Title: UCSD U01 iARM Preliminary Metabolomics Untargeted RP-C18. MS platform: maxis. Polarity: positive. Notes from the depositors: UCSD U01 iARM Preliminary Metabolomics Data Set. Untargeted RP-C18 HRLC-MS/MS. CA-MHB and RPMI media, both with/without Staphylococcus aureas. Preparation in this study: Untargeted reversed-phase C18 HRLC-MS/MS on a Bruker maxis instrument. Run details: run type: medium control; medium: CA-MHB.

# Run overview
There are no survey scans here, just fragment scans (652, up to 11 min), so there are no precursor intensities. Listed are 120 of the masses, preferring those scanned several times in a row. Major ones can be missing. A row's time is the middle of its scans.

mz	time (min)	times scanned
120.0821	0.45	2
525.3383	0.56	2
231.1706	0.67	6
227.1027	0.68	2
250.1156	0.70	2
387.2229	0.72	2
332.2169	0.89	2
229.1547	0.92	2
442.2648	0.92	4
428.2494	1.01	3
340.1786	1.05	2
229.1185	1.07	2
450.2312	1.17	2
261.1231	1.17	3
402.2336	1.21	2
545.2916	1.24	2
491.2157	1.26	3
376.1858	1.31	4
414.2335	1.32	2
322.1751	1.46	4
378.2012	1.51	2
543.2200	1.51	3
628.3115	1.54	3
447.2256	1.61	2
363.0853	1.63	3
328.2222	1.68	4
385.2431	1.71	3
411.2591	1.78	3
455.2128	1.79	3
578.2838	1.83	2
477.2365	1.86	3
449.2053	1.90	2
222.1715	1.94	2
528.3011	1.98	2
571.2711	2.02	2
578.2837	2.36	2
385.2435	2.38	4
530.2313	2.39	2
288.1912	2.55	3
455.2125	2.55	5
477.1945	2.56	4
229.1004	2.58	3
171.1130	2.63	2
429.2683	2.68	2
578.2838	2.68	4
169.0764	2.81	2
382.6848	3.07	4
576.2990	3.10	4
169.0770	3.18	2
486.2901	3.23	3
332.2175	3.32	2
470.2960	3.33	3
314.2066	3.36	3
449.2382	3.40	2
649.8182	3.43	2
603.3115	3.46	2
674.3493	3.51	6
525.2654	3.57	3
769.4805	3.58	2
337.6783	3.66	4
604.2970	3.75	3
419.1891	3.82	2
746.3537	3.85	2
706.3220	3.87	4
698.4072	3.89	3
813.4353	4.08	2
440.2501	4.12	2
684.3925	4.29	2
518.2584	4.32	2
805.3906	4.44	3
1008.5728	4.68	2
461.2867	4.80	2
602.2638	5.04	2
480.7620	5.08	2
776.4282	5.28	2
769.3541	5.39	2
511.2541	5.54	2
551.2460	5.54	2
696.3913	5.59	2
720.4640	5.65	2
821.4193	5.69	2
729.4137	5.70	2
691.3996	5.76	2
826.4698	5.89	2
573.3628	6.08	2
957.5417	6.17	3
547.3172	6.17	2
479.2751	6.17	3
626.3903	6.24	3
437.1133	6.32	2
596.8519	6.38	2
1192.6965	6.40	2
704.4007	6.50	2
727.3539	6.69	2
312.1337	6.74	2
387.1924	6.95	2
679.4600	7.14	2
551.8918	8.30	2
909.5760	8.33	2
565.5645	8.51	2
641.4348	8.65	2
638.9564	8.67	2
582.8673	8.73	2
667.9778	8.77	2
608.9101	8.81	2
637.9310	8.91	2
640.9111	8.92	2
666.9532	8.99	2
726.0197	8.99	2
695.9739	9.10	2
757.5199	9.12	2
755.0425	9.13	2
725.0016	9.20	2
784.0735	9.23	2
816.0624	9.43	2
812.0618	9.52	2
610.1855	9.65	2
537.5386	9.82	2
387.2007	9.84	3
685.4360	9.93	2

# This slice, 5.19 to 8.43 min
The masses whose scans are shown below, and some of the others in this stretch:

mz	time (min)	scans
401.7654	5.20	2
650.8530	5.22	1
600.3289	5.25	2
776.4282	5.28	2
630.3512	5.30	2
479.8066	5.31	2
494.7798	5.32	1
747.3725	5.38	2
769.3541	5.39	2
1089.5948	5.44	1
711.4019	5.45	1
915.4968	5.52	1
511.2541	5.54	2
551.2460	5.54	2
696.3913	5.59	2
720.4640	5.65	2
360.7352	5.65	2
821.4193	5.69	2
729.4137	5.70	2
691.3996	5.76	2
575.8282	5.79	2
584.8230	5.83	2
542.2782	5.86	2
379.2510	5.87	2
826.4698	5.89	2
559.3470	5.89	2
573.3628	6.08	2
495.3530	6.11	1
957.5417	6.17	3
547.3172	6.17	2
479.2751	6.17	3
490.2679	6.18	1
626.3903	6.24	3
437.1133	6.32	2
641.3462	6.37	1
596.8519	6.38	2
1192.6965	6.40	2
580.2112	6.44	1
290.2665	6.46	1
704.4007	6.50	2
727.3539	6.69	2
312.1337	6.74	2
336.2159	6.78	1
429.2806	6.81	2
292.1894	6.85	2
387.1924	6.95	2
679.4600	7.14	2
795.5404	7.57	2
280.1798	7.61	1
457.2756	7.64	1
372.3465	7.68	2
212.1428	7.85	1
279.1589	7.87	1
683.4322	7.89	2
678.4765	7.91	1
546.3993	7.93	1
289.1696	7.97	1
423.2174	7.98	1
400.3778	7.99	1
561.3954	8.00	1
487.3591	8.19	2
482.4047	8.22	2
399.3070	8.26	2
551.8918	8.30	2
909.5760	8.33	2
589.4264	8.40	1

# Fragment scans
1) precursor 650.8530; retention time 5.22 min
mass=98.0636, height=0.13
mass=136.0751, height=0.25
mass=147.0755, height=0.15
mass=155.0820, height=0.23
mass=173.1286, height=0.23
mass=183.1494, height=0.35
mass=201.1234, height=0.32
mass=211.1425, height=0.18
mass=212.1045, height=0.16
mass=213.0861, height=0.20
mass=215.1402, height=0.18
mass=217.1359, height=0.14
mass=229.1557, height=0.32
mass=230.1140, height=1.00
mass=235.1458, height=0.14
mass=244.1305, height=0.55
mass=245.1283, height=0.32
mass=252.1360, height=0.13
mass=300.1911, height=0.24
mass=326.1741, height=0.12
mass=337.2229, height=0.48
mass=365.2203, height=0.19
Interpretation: Low-mass fragments fit 147.0755 C5H11N2O3+.

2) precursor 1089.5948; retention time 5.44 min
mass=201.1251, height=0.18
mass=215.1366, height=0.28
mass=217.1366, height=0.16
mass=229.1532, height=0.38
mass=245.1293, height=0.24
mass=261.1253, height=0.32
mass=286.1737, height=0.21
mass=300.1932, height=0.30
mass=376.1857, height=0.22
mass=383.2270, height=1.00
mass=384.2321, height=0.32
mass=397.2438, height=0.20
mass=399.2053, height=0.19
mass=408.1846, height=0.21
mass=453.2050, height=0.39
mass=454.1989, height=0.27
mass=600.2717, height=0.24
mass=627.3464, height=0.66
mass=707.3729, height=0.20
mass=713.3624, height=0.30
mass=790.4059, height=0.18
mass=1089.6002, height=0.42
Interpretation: Assigned ions: 217.1366 C13H17N2O+, 201.1251 C9H17N2O3+. Tentative composition C55H81N10O13+.
Chance of each structure for C55H80N10O13 [M+H]+:
- CCC(C)C(NC(=O)C1CCCN1C(=O)CNC(=O)C1CCCN1C(=O)C(Cc1ccccc1)NC(=O)C1CCCN1C(=O)C(Cc1ccc(O)cc1)NC(=O)C(NC(=O)C(CC(C)C)NC(=O)C(N)CO)C(C)C)C(=O)O, p=0.10
- something else, p=0.90

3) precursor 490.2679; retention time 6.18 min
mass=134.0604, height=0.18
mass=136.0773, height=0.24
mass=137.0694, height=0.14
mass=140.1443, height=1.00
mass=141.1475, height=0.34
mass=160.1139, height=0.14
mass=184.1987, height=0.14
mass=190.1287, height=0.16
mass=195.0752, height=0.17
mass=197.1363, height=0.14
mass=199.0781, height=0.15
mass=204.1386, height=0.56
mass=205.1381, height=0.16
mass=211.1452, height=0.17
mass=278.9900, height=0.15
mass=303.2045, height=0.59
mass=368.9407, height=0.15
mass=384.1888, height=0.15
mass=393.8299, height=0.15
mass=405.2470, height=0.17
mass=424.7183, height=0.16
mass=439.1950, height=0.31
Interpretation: Low-mass fragments fit 140.1443 C9H18N+.

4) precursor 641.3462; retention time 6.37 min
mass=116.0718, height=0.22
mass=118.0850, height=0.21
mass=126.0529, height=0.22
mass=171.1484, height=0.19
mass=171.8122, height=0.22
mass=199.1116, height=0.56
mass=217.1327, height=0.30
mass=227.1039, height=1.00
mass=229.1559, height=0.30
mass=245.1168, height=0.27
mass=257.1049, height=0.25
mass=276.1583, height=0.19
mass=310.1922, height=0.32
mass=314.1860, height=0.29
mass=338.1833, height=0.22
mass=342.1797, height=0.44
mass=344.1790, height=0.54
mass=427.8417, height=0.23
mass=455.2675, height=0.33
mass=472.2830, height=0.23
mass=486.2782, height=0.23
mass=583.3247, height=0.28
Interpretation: Low-mass fragments fit 118.0850 C5H12NO2+, 116.0718 C5H10NO2+.

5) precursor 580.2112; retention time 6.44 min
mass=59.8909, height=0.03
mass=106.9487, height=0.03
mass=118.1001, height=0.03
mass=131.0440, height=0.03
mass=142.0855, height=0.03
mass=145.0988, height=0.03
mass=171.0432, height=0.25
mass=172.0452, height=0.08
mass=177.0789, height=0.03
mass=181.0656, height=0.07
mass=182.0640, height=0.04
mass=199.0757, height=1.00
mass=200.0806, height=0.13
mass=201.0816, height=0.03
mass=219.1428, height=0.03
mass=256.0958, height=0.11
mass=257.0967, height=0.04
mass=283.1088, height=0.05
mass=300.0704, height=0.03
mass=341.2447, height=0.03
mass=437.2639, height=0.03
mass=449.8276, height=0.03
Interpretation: Tentative composition C30H34N3O7S+.

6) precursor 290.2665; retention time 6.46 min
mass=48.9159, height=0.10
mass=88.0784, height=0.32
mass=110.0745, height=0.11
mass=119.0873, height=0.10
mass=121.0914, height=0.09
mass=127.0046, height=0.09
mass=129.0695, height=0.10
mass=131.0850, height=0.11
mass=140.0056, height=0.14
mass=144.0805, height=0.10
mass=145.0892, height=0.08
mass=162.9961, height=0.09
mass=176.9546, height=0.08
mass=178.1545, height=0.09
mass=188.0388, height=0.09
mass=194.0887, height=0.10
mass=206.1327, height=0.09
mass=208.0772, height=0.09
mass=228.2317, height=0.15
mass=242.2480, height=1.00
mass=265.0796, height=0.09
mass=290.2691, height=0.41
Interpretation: Tentative composition C16H36NO3+. A better scan would help confirm this.

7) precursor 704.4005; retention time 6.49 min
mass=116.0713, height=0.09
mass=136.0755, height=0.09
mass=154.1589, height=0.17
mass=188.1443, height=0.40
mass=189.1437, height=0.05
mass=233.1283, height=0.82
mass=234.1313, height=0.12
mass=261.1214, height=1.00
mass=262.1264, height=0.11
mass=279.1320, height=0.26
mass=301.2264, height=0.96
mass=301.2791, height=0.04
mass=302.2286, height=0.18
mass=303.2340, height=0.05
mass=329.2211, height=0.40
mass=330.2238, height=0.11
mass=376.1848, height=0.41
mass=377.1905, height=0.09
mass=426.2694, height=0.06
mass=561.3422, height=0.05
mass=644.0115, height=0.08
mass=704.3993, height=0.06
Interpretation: Likely formula C39H53N5O7 ([M+H]+, ion C39H54N5O7+). Likely class: Carboxylic acids and derivatives.

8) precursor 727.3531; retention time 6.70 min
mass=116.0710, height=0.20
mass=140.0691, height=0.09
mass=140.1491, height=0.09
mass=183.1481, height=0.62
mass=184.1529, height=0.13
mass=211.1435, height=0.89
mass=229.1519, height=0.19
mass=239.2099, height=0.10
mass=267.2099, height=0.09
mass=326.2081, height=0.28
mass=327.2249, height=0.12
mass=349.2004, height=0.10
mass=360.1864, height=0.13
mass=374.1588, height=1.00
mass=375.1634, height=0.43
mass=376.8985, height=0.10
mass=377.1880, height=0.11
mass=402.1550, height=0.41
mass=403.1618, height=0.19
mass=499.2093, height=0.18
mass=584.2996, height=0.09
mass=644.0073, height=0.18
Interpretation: Low-mass fragments fit 116.0710 C5H10NO2+.

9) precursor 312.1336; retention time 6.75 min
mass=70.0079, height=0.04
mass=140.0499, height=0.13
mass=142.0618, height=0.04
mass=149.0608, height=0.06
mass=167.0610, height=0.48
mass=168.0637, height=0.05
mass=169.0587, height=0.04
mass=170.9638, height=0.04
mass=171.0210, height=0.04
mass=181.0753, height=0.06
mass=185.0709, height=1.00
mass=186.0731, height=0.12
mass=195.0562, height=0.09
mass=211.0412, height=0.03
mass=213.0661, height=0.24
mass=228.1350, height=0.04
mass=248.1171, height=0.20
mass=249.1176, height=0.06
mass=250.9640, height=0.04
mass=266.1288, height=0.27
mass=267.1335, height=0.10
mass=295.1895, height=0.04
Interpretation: Precursor loses CH2O2 to 266.1288, CH2O2 + H2O to 248.1171. [M+H]+ of C17H17N3O3; best candidate, uncertain: CC(C)C(NC(=O)c1cc2c(cn1)[nH]c1ccccc12)C(=O)O.
Chance of each structure for C17H17N3O3 [M+H]+:
- CC(C)C(NC(=O)c1cc2c(cn1)[nH]c1ccccc12)C(=O)O, p=0.55
- CC(C)C(NC(=O)c1nccc2c1[nH]c1ccccc12)C(=O)O (in silico), p=0.05
- something else, p=0.40

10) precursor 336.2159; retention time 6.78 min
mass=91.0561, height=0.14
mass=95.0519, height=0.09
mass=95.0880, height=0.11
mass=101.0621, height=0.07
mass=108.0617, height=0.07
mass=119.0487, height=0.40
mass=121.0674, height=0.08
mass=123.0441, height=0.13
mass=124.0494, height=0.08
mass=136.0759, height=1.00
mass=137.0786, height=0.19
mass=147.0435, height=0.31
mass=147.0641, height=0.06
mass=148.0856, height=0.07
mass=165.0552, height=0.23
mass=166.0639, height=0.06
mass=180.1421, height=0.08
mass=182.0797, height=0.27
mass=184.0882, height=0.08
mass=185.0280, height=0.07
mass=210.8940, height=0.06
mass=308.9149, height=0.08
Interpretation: Tentatively C10:0 N-Acyl Tyrosine, CCCCCCCCCC(=O)NC(Cc1ccc(O)cc1)C(=O)O or a related isomer (C19H29NO4, [M+H]+). Likely class: Carboxylic acids and derivatives. A better scan would help confirm this.
Chance of each structure for C19H29NO4 [M+H]+:
- C10:0 N-Acyl Tyrosine, CCCCCCCCCC(=O)NC(Cc1ccc(O)cc1)C(=O)O, p=0.29
- something else, p=0.71

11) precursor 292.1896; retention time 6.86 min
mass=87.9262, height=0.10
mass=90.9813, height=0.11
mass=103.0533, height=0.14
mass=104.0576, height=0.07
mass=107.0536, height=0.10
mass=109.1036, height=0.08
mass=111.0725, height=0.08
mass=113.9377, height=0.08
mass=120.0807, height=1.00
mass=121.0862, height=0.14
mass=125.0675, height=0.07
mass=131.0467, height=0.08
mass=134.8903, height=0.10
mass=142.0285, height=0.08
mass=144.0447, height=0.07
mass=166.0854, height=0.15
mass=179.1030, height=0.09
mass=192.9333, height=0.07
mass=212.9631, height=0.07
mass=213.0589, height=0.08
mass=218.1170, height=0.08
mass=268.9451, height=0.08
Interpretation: Likely Phe-C8:0, CCCCCCCC(=O)NC(Cc1ccccc1)C(=O)O or a close isomer (C17H25NO3, [M+H]+). Likely class: Carboxylic acids and derivatives.
Chance of each structure for C17H25NO3 [M+H]+:
- Phe-C8:0, CCCCCCCC(=O)NC(Cc1ccccc1)C(=O)O, p=0.42
- something else, p=0.58

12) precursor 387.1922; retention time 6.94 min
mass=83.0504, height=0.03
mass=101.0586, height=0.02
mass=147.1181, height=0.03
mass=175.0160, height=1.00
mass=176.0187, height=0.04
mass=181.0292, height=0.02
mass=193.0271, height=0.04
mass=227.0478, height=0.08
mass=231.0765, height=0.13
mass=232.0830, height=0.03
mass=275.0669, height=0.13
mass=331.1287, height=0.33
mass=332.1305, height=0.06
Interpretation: Precursor loses C4H8 to 331.1287. Fragment formulas: 331.1287 C15H24O6P+, 275.0669 C11H16O6P+, 231.0765 C10H16O4P+, 227.0478 C10H12O4P+, 175.0160 C6H8O4P+. Tentative composition C19H32O6P+.
Chance of each structure for C19H31O6P [M+H]+:
- CC(C)(C)c1ccc(OP2(=O)OCC(CO)(CO)CO2)c(C(C)(C)C)c1 (in silico), p=0.18
- something else, p=0.82

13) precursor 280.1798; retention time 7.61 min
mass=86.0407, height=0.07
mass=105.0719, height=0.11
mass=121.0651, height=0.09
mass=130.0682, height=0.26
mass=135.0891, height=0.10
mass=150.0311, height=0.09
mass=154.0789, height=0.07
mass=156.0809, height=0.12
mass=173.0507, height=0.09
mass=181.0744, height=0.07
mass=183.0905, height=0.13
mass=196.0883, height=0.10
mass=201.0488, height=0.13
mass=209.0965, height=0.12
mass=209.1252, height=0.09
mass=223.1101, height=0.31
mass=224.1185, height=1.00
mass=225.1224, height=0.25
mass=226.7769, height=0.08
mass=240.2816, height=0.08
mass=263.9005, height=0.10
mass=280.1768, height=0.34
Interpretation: Precursor loses C4H8 to 224.1185. Tentative formulas, best first: C18H22N3+, score 0.42.

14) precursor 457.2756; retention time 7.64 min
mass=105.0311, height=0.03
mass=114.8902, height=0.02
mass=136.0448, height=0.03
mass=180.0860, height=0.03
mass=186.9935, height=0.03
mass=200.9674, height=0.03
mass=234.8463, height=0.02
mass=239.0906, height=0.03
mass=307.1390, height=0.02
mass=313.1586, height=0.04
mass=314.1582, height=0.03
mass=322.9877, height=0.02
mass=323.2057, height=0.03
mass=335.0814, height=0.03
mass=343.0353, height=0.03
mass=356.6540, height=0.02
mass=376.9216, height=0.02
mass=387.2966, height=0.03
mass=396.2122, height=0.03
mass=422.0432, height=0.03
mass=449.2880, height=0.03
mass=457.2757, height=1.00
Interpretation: Tentative composition C22H42NaO8+. This ion alone may not settle the call.

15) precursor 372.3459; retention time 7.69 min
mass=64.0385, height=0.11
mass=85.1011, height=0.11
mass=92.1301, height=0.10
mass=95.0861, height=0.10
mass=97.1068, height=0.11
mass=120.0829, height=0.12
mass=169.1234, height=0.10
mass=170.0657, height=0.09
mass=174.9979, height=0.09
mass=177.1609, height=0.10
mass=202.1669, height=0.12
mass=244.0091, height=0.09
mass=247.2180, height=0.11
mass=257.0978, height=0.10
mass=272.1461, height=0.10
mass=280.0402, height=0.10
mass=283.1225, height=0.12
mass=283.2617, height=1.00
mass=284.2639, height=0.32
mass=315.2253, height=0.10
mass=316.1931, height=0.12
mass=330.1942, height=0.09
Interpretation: Tentative composition C22H46NO3+. A better scan would help confirm this.

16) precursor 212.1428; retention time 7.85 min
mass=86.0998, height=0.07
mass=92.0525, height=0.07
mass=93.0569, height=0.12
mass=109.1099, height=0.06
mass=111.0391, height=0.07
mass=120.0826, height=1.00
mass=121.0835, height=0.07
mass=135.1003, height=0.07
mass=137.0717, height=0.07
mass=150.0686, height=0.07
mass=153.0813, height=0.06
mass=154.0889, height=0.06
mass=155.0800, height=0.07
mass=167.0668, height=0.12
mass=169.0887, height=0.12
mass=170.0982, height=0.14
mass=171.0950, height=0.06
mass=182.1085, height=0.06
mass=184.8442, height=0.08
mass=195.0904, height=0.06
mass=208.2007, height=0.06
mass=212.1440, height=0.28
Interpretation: Precursor loses C3H6 to 170.0982. Fragments: 170.0982 C12H12N+, 120.0826 C8H10N+. Likely formula C15H17N ([M+H]+, ion C15H18N+).
Chance of each structure for C15H17N [M+H]+:
- N-phenyl-4-propan-2-ylaniline, CC(C)c1ccc(Nc2ccccc2)cc1, p=0.14
- something else, p=0.86

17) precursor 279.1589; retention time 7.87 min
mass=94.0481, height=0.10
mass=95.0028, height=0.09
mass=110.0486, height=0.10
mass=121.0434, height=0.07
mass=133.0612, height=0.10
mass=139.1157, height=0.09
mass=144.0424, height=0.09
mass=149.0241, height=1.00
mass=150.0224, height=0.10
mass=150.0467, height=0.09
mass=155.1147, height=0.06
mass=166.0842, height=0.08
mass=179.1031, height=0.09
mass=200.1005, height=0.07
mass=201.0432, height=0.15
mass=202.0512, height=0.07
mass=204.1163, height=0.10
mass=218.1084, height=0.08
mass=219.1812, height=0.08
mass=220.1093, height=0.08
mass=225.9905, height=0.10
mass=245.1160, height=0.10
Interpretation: Likely formula C16H22O4 ([M+H]+, ion C16H23O4+). Likely class: Benzene and substituted derivatives.

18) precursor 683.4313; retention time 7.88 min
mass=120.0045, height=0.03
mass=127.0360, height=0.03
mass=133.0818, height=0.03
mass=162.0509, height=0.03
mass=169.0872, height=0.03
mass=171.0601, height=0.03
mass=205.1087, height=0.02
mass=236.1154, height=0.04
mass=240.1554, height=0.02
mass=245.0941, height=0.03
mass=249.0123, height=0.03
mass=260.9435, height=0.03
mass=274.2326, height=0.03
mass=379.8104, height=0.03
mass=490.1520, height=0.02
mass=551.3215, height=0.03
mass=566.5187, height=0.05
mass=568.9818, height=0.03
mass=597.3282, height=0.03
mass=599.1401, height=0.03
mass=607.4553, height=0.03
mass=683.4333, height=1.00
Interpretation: Tentative composition C35H64NaO11+. This ion alone may not settle the call.

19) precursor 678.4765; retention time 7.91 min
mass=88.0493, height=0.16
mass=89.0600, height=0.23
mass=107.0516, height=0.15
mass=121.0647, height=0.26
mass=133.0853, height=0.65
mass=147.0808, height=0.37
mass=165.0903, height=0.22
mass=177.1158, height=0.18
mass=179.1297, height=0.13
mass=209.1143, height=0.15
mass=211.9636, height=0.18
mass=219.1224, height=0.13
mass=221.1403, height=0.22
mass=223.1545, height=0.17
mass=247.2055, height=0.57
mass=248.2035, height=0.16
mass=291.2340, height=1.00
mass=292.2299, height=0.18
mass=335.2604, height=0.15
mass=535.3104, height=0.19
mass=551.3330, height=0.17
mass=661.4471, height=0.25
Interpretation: Precursor loses NH3 to 661.4471. Likely formula C35H64O11 ([M+NH4]+, ion C35H68NO11+). A better scan would help confirm this.
Chance of each structure for C35H64O11 [M+NH4]+:
- CCCCCCCCCc1ccc(OCCOCCOCCOCCOCCOCCOCCOCCOCCOCCO)cc1, p=0.31
- CCCCCCCCCc1ccccc1OCCOCCOCCOCCOCCOCCOCCOCCOCCOCCO, p=0.07
- something else, p=0.62

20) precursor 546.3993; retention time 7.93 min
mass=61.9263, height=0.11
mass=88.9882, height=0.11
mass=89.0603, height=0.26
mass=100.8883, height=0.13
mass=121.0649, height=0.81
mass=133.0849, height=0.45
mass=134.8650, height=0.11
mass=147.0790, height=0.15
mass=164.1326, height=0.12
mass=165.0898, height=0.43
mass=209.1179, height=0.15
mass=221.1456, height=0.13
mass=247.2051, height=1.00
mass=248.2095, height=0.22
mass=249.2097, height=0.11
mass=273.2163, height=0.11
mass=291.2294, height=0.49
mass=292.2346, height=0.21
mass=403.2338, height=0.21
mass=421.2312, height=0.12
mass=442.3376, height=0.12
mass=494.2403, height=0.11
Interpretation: Fragment formulas: 247.2051 C17H27O+, 121.0649 C8H9O+. Tentative composition C29H56NO8+. Likely class: Phenol ethers.
Chance of each structure for C29H52O8 [M+NH4]+:
- CCCCCCCCCc1ccc(OCCOCCOCCOCCOCCOCCOCCO)cc1, p=0.38
- something else, p=0.62

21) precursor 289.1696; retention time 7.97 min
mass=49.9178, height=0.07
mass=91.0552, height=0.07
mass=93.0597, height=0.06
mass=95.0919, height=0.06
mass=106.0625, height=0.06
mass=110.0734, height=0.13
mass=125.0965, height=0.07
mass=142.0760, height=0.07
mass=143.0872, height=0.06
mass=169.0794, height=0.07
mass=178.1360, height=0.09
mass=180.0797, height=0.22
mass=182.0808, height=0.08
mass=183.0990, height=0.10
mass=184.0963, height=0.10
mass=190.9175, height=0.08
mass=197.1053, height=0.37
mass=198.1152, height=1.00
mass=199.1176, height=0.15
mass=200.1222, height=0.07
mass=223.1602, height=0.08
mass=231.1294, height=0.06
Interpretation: Tentatively DTPD, Cc1ccccc1Nc1ccc(Nc2ccccc2C)cc1 or a related isomer (C20H20N2, [M+H]+).
Chance of each structure for C20H20N2 [M+H]+:
- DTPD, Cc1ccccc1Nc1ccc(Nc2ccccc2C)cc1, p=0.43
- 1-N,2-N-bis(2-methylphenyl)benzene-1,2-diamine, Cc1ccccc1Nc1ccccc1Nc1ccccc1C, p=0.04
- 1-N,3-N-bis(4-methylphenyl)benzene-1,3-diamine, Cc1ccc(Nc2cccc(Nc3ccc(C)cc3)c2)cc1, p=0.04
- something else, p=0.49

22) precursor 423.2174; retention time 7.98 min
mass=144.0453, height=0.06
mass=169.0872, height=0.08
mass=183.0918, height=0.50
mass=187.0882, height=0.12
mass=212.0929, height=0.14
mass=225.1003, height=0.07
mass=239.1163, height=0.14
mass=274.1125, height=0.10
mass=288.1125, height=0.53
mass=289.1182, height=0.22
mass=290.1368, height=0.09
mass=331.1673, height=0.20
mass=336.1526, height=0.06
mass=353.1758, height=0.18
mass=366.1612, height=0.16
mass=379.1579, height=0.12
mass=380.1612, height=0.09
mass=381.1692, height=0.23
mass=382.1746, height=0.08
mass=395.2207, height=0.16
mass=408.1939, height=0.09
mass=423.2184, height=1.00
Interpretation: Precursor loses CO to 395.2207, C3H6 to 381.1692. Likely formula C27H26N4O ([M+H]+, ion C27H27N4O+).

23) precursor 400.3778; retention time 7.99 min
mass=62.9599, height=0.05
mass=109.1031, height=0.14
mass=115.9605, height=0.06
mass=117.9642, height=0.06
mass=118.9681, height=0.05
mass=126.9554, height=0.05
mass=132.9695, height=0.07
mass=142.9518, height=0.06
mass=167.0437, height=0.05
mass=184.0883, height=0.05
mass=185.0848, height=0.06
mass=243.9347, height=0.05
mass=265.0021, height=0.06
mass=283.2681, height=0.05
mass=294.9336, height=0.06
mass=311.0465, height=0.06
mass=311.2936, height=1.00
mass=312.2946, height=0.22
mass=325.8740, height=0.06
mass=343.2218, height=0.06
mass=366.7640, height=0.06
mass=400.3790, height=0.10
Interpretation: Tentative composition C24H50NO3+.

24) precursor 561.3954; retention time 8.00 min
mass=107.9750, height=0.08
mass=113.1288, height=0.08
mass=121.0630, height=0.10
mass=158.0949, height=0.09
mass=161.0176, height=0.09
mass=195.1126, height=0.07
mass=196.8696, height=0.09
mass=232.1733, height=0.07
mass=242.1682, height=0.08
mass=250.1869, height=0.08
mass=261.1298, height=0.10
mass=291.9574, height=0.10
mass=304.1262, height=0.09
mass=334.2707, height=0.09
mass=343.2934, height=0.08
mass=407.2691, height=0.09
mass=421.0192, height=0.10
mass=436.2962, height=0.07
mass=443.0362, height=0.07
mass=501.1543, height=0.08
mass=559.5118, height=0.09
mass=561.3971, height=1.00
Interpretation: Tentative composition C28H58NaO9+. This ion alone may not settle the call.

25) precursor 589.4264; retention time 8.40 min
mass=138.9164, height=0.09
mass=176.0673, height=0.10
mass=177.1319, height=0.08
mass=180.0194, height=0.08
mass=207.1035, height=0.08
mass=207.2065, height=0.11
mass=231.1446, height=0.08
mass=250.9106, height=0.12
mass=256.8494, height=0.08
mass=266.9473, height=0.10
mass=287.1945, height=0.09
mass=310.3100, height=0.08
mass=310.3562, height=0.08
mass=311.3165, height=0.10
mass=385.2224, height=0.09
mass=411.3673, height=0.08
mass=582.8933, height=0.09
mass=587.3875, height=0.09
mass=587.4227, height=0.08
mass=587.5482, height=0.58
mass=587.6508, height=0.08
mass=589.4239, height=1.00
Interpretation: Tentative composition C30H62NaO9+. This ion alone may not settle the call.

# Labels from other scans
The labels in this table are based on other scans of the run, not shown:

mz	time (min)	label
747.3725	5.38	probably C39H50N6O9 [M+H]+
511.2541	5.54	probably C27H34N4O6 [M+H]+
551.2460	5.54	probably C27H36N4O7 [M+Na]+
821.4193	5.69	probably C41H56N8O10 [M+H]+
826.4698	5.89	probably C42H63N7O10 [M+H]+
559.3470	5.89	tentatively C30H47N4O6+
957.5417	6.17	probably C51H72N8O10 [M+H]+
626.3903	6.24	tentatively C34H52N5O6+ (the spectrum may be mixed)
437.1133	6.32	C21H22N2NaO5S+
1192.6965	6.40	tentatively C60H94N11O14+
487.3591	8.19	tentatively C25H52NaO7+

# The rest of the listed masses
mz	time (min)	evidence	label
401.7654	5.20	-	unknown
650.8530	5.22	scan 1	unknown
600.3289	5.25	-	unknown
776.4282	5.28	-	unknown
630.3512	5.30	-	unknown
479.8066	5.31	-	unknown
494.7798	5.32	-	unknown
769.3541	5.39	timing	probably [M+Na]+ of the molecule that gives 747.3725 (C39H50N6O9)
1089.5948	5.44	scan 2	tentatively C55H81N10O13+
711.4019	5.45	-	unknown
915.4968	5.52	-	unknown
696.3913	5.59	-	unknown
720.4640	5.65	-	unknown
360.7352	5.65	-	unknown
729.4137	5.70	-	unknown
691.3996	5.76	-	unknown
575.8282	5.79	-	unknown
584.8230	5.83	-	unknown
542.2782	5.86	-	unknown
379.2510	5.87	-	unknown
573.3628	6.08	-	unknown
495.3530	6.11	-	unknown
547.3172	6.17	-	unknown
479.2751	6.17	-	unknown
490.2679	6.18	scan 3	unknown
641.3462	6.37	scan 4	unknown
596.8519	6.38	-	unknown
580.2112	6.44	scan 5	tentatively C30H34N3O7S+
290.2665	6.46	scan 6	tentatively C16H36NO3+
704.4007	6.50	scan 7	probably C39H53N5O7 [M+H]+
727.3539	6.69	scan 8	unknown
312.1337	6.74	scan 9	tentatively CC(C)C(NC(=O)c1cc2c(cn1)[nH]c1ccccc12)C(=O)O, C17H17N3O3 [M+H]+
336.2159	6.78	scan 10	tentatively C10:0 N-Acyl Tyrosine or an isomer, C19H29NO4 [M+H]+
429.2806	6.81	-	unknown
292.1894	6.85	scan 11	likely Phe-C8:0 or an isomer, C17H25NO3 [M+H]+
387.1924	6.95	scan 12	tentatively C19H32O6P+
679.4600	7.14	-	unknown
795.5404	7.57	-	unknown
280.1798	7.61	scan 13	unknown
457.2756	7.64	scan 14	tentatively C22H42NaO8+
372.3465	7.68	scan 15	tentatively C22H46NO3+
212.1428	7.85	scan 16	probably C15H17N [M+H]+
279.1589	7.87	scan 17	probably C16H22O4 [M+H]+
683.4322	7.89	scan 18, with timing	probably [M+Na]+ of the molecule that gives 678.4765 (C35H64O11)
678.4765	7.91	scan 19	probably C35H64O11 [M+NH4]+
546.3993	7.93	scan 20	tentatively C29H56NO8+
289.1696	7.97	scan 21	tentatively DTPD or an isomer, C20H20N2 [M+H]+, usually a lab contaminant
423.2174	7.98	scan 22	probably C27H26N4O [M+H]+
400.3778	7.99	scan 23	tentatively C24H50NO3+
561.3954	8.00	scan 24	tentatively C28H58NaO9+
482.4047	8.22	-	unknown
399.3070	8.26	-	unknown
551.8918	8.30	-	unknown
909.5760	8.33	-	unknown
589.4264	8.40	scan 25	tentatively C30H62NaO9+

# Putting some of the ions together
- At 5.38 min, 2 masses probably come from one molecule, C39H50N6O9: 747.3725 [M+H]+ and 769.3541 [M+Na]+.
- At 7.91 min, 2 masses probably come from one molecule, C35H64O11: 678.4765 [M+NH4]+ and 683.4322 [M+Na]+.